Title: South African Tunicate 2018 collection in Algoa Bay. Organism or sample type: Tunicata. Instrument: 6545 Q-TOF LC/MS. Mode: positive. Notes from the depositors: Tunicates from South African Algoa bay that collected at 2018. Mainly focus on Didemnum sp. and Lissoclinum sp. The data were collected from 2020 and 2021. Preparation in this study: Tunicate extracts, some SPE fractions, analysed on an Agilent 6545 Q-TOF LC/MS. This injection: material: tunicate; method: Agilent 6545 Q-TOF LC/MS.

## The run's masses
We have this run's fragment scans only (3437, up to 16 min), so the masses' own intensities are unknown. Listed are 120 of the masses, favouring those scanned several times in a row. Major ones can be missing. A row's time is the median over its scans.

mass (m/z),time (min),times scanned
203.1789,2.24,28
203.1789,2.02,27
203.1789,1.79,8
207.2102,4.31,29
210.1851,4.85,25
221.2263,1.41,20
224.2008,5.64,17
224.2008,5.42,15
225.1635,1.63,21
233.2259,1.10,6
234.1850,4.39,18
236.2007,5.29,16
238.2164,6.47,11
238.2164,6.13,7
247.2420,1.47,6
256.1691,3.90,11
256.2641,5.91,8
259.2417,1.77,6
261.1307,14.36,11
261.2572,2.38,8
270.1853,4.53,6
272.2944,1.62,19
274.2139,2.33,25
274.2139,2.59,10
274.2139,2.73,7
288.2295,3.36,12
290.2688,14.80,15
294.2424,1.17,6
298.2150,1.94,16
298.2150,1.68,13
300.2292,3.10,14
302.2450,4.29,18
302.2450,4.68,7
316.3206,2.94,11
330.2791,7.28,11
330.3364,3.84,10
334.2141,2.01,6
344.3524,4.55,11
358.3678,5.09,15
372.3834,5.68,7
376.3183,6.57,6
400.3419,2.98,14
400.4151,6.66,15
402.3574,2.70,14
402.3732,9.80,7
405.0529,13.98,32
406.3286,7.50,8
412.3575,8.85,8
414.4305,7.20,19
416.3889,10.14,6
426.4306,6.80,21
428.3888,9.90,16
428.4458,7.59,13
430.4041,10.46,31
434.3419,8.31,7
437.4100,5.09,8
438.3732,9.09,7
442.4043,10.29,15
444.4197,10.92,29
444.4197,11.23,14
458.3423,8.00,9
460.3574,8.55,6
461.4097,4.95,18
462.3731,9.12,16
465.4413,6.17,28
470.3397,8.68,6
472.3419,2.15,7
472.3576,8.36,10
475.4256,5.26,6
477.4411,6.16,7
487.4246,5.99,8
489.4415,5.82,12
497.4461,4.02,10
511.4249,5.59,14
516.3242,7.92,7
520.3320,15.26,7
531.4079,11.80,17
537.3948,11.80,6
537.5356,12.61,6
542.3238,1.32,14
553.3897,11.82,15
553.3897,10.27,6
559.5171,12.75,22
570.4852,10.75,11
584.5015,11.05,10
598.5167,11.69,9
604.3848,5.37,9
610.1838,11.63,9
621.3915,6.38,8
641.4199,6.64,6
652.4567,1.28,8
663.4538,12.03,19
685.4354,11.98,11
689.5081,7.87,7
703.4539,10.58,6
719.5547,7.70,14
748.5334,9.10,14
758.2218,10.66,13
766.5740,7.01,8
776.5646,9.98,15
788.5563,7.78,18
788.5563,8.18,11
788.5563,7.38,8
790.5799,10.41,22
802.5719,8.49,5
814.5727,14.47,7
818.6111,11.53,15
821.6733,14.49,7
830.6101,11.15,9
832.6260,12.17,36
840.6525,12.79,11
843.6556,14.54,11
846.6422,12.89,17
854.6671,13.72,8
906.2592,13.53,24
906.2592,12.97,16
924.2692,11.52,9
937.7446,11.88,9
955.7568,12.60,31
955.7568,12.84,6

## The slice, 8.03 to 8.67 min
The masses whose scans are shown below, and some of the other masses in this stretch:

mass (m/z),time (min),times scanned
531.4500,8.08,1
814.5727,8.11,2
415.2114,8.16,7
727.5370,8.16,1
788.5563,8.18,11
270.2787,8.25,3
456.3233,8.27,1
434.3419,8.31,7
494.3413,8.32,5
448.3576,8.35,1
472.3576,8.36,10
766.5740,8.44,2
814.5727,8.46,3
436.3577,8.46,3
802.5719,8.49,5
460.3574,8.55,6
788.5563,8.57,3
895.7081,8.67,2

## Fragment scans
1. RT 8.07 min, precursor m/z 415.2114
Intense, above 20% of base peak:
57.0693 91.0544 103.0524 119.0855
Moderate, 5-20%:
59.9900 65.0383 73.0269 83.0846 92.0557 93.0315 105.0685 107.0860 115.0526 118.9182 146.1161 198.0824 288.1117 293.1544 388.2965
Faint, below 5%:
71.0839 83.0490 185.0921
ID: Composition C24H31O6+; not identified further. Estimated probability 0.97.
Peak formulas, by exact mass: 57.0693 C4H9+; 65.0383 C5H5+; 83.0490 C5H7O+; 83.0846 C6H11+; 91.0544 C7H7+; 107.0860 C8H11+; 119.0855 C9H11+; 293.1544 C20H21O2+
Possible structures (probability): Dimethyldibenzylidene sorbitol, Cc1ccc(C2OC3COC(c4ccc(C)c(C)c4)OC3C(C(O)CO)O2)cc1C as [M+H]+ 0.05; Schizandrin, COc1cc2c(c(OC)c1OC)-c1c(cc(OC)c(OC)c1OC)CC(C)(O)C(C)C2 as [M+H-H2O]+ 0.05; none of these 0.90

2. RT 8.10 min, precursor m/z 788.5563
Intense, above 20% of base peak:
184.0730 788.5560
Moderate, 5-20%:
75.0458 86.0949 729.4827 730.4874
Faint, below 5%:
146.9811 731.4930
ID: Ion formula probably C44H80NNaO7P+. Estimated probability 0.58. Class: Glycerophospholipids.
Peak formulas, by exact mass: 146.9811 C2H5NaO4P+; 729.4827 C41H71NaO7P+ (C3H9N lost); 730.4874 C41H72NaO7P+•; 788.5560 C44H80NNaO7P+ precursor

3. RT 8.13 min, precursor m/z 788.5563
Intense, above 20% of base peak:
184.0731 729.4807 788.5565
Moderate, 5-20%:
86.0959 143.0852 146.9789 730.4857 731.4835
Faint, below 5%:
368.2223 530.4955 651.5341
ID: Ion formula probably C44H80NNaO7P+. Estimated probability 0.58.
Peak formulas, by exact mass: 86.0959 C5H12N+; 143.0852 C11H11+; 368.2223 C23H30NO3+; 729.4807 C41H71NaO7P+ (C3H9N lost); 788.5565 C44H80NNaO7P+ precursor

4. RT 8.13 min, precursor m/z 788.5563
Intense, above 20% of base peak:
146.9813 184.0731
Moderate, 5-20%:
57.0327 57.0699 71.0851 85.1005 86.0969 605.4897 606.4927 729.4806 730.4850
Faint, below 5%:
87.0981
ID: Composition C44H80NNaO7P+; not identified further. Estimated probability 0.91. Class: Glycerophospholipids.
Peak formulas, by exact mass: 57.0327 C3H5O+; 57.0699 C4H9+; 71.0851 C5H11+; 85.1005 C6H13+; 86.0969 C5H12N+; 146.9813 C2H5NaO4P+; 729.4806 C41H71NaO7P+ (C3H9N lost)

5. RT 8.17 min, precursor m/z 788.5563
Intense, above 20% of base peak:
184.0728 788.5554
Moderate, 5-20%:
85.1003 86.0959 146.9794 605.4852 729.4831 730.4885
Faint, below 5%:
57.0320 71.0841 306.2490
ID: Ion formula probably C44H80NNaO7P+. Estimated probability 0.58. Class: Glycerophospholipids.
Peak formulas, by exact mass: 85.1003 C6H13+; 86.0959 C5H12N+; 729.4831 C41H71NaO7P+ (C3H9N lost); 788.5554 C44H80NNaO7P+ precursor

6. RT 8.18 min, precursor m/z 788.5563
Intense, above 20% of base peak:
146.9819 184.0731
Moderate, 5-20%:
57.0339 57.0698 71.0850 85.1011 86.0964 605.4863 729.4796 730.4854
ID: Composition C44H80NNaO7P+; not identified further. Estimated probability 0.91.
Peak formulas, by exact mass: 57.0339 C3H5O+; 57.0698 C4H9+; 71.0850 C5H11+; 85.1011 C6H13+; 86.0964 C5H12N+; 146.9819 C2H5NaO4P+; 729.4796 C41H71NaO7P+ (C3H9N lost)

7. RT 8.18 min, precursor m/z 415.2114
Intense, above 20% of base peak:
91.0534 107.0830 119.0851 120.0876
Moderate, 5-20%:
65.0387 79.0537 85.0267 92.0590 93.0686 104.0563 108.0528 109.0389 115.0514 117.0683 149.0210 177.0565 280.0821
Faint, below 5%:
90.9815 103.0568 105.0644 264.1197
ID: Composition C24H31O6+; not identified further. Estimated probability 0.97.
Peak formulas, by exact mass: 65.0387 C5H5+; 79.0537 C6H7+; 91.0534 C7H7+; 119.0851 C9H11+

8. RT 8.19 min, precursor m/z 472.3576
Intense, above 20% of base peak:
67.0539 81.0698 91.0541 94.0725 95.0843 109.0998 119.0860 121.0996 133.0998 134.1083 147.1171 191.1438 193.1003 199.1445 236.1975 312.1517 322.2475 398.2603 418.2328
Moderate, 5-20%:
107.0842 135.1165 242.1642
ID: Ion formula probably C33H46NO+. A better scan would help confirm this.

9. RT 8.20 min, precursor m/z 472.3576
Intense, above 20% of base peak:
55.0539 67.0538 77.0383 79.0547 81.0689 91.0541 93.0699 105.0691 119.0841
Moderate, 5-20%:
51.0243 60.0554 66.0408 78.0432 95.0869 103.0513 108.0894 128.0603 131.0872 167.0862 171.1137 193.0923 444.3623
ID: Ion formula probably C33H46NO+. Estimated probability 0.57.
Peak formulas, by exact mass: 55.0539 C4H7+; 67.0538 C5H7+; 77.0383 C6H5+; 79.0547 C6H7+; 81.0689 C6H9+; 91.0541 C7H7+; 93.0699 C7H9+; 105.0691 C8H9+; 167.0862 C13H11+; 444.3623 C32H46N+ (CO lost)

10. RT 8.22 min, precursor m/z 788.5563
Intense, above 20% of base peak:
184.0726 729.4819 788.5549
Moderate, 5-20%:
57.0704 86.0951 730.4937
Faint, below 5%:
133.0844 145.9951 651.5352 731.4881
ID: Ion formula probably C44H80NNaO7P+. Estimated probability 0.58.
Peak formulas, by exact mass: 57.0704 C4H9+; 729.4819 C41H71NaO7P+ (C3H9N lost); 730.4937 C41H72NaO7P+•; 788.5549 C44H80NNaO7P+ precursor

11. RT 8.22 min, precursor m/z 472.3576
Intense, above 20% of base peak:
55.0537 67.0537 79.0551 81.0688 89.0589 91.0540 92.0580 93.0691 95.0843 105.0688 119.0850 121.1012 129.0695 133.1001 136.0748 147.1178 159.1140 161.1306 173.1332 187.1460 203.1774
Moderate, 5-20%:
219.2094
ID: C33H46NO+; most likely C33H45NO as [M+H]+. No structure assigned. A better scan would help confirm this. Estimated probability 0.75.
Peak formulas, by exact mass: 55.0537 C4H7+; 67.0537 C5H7+; 79.0551 C6H7+; 91.0540 C7H7+; 93.0691 C7H9+; 119.0850 C9H11+; 121.1012 C9H13+; 129.0695 C10H9+; 133.1001 C10H13+; 136.0748 C8H10NO+; 173.1332 C13H17+; 219.2094 C16H27+
Possible structures for C33H45NO [M+H]+ (probability): C=C(C)C1CCC2(C)CC(C34C=C5C=CC(CO)C6CCC7CC(CC3)C(C)(N4)C576)=CC(C)=C2C1 0.11; none of these 0.89

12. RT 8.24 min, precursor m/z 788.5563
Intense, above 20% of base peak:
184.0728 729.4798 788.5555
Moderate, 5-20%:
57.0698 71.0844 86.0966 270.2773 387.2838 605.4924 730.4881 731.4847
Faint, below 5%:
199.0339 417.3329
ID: Ion formula probably C44H80NNaO7P+. Estimated probability 0.58. Class: Glycerophospholipids.
Peak formulas, by exact mass: 57.0698 C4H9+; 86.0966 C5H12N+; 417.3329 C25H46NaO3+; 729.4798 C41H71NaO7P+ (C3H9N lost); 730.4881 C41H72NaO7P+•; 788.5555 C44H80NNaO7P+ precursor

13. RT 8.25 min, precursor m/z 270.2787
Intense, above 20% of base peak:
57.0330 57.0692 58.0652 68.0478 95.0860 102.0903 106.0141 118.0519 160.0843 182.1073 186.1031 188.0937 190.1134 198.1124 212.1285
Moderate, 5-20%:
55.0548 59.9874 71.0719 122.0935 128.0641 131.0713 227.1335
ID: Ion formula probably C17H36NO+. A better scan would help confirm this. Some main peaks are unassigned, so the spectrum may be mixed.

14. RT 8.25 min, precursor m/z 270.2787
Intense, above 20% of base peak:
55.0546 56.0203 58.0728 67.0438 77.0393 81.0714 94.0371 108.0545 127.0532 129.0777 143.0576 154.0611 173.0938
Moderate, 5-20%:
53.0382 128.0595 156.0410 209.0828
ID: Ion formula probably C17H36NO+. A better scan would help confirm this. Some main peaks are unassigned, so the spectrum may be mixed.

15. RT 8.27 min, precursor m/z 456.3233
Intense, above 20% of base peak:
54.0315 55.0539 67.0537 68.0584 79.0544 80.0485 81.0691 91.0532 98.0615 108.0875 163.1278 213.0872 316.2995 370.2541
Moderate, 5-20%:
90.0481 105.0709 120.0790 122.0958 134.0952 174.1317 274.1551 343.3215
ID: Low-mass fragments fit 122.0958 C8H12N+, 81.0691 C6H9+, 79.0544 C6H7+, 67.0537 C5H7+, 55.0539 C4H7+. Formula: undetermined. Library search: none.

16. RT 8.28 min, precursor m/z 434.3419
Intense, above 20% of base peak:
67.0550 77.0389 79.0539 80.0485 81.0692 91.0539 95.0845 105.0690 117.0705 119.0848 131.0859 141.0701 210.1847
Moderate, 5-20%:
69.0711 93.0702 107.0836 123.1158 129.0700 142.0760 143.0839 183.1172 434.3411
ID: Candidate ion formulas, none certain: C30H44NO+, score 0.75. The first would be C30H43NO as [M+H]+. If C30H44NO+: fragment formulas: 210.1847 C13H24NO+, 183.1172 C14H15+, 141.0701 C11H9+, 131.0859 C10H11+, 129.0700 C10H9+, 123.1158 C9H15+, 119.0848 C9H11+, 117.0705 C9H9+, 105.0690 C8H9+, 93.0702 C7H9+, 91.0539 C7H7+, 81.0692 C6H9+, 80.0485 C5H6N+, 79.0539 C6H7+, 77.0389 C6H5+, 67.0550 C5H7+. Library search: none.

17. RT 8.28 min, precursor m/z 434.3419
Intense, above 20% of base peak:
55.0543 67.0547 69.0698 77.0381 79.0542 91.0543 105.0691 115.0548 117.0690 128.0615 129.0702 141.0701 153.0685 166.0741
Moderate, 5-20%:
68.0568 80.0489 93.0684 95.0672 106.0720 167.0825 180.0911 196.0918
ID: Candidate ion formulas, none certain: C30H44NO+, score 0.79. The first would be C30H43NO as [M+H]+. If C30H44NO+: fragments: 141.0701 C11H9+, 129.0702 C10H9+, 117.0690 C9H9+, 115.0548 C9H7+, 105.0691 C8H9+, 91.0543 C7H7+, 80.0489 C5H6N+, 79.0542 C6H7+, 77.0381 C6H5+, 69.0698 C5H9+, 67.0547 C5H7+, 55.0543 C4H7+. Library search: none.

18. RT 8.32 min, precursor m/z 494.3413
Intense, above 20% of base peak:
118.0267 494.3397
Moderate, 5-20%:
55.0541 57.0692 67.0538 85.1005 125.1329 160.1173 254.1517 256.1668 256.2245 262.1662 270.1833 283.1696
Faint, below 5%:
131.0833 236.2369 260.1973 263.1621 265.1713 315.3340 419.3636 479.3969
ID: Elutes with scan 11, and the two masses fit one molecule, C33H45NO, as [M+H]+ there and [M+Na]+ here. The ion is then C33H45NNaO+.
Peak formulas, by exact mass: 55.0541 C4H7+; 57.0692 C4H9+; 67.0538 C5H7+; 85.1005 C6H13+; 118.0267 C5H5NNaO+; 125.1329 C9H17+; 236.2369 C16H30N+; 254.1517 C15H21NNaO+; 256.1668 C15H23NNaO+; 260.1973 C15H27NNaO+; 270.1833 C16H25NNaO+; 494.3397 C33H45NNaO+ precursor

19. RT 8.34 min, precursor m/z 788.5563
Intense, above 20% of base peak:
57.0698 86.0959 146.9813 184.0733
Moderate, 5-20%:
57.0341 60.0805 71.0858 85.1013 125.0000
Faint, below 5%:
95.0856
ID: Composition C44H80NNaO7P+; not identified further. Estimated probability 0.91.
Peak formulas, by exact mass: 57.0341 C3H5O+; 57.0698 C4H9+; 60.0805 C3H10N+; 71.0858 C5H11+; 85.1013 C6H13+; 86.0959 C5H12N+; 95.0856 C7H11+; 146.9813 C2H5NaO4P+

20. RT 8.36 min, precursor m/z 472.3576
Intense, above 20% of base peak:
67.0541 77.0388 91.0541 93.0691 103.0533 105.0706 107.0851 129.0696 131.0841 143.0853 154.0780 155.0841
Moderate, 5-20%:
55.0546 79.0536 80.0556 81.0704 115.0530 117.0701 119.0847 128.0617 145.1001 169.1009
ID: Ion formula probably C33H46NO+. Estimated probability 0.84.
Peak formulas, by exact mass: 55.0546 C4H7+; 67.0541 C5H7+; 77.0388 C6H5+; 79.0536 C6H7+; 81.0704 C6H9+; 91.0541 C7H7+; 93.0691 C7H9+; 103.0533 C8H7+; 105.0706 C8H9+; 107.0851 C8H11+; 117.0701 C9H9+; 119.0847 C9H11+; 128.0617 C10H8+•; 129.0696 C10H9+; 143.0853 C11H11+; 154.0780 C12H10+•; 169.1009 C13H13+

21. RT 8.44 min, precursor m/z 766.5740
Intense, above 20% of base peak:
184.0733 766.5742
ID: Lipid: PC O-36:5 (C44H80NO7P, [M+H]+).
Peak formulas, by exact mass: 184.0733 C5H15NO4P+; 766.5742 C44H81NO7P+ precursor

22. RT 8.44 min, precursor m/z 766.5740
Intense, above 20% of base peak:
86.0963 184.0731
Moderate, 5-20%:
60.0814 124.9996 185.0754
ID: Composition C44H81NO7P+; not identified further. Estimated probability 0.99.
Peak formulas, by exact mass: 60.0814 C3H10N+; 86.0963 C5H12N+; 124.9996 C2H6O4P+; 184.0731 C5H15NO4P+

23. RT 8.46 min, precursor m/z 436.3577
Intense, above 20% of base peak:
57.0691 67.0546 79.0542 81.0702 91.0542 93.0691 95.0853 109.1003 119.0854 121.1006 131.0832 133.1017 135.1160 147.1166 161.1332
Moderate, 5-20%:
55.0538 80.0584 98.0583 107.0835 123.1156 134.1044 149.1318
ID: Candidate ion formulas, none certain: C30H46NO+, score 0.85. If C30H46NO+: fragment formulas: 161.1332 C12H17+, 149.1318 C11H17+, 147.1166 C11H15+, 135.1160 C10H15+, 133.1017 C10H13+, 121.1006 C9H13+, 119.0854 C9H11+, 109.1003 C8H13+, 95.0853 C7H11+, 93.0691 C7H9+, 91.0542 C7H7+, 81.0702 C6H9+, 79.0542 C6H7+, 67.0546 C5H7+, 57.0691 C4H9+, 55.0538 C4H7+. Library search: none. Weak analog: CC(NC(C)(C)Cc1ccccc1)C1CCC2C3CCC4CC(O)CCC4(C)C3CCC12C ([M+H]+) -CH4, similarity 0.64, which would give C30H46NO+.

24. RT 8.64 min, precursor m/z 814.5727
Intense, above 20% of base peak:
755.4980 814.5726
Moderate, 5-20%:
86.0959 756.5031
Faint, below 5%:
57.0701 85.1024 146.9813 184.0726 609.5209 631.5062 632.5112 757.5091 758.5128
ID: Likely the lipid PC O-38:6 (C46H82NO7P, [M+Na]+). Estimated probability 0.77.
Peak formulas, by exact mass: 57.0701 C4H9+; 86.0959 C5H12N+; 146.9813 C2H5NaO4P+; 632.5112 C37H72NNaO3P+; 755.4980 C43H73NaO7P+ (C3H9N lost); 814.5726 C46H82NNaO7P+ precursor

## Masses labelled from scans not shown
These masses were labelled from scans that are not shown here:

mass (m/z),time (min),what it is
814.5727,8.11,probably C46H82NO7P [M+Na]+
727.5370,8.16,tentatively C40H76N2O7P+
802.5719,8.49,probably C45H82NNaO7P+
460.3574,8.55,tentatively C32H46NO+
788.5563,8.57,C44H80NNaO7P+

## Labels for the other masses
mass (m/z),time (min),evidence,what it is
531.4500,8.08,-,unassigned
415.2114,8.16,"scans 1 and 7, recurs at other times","C24H31O6+ (perhaps background, or a peak's tail)"
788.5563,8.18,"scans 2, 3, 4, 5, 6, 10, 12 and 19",tentatively C44H80NNaO7P+
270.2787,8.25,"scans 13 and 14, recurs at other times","tentatively C17H36NO+ (the spectrum may be mixed) (perhaps background, or a peak's tail)"
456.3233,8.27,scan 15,unassigned
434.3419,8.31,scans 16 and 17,unassigned
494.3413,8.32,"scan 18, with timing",probably [M+Na]+ of the molecule that gives 472.3576 (C33H45NO)
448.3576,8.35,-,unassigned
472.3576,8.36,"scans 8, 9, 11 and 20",probably C33H45NO [M+H]+
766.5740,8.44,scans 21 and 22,"PC O-36:5, C44H80NO7P [M+H]+"
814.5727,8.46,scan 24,"likely PC O-38:6, C46H82NO7P [M+Na]+"
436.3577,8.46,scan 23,unassigned
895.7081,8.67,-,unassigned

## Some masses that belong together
- At 8.36 min, 2 masses probably come from one molecule, C33H45NO: 472.3576 [M+H]+ and 494.3413 [M+Na]+.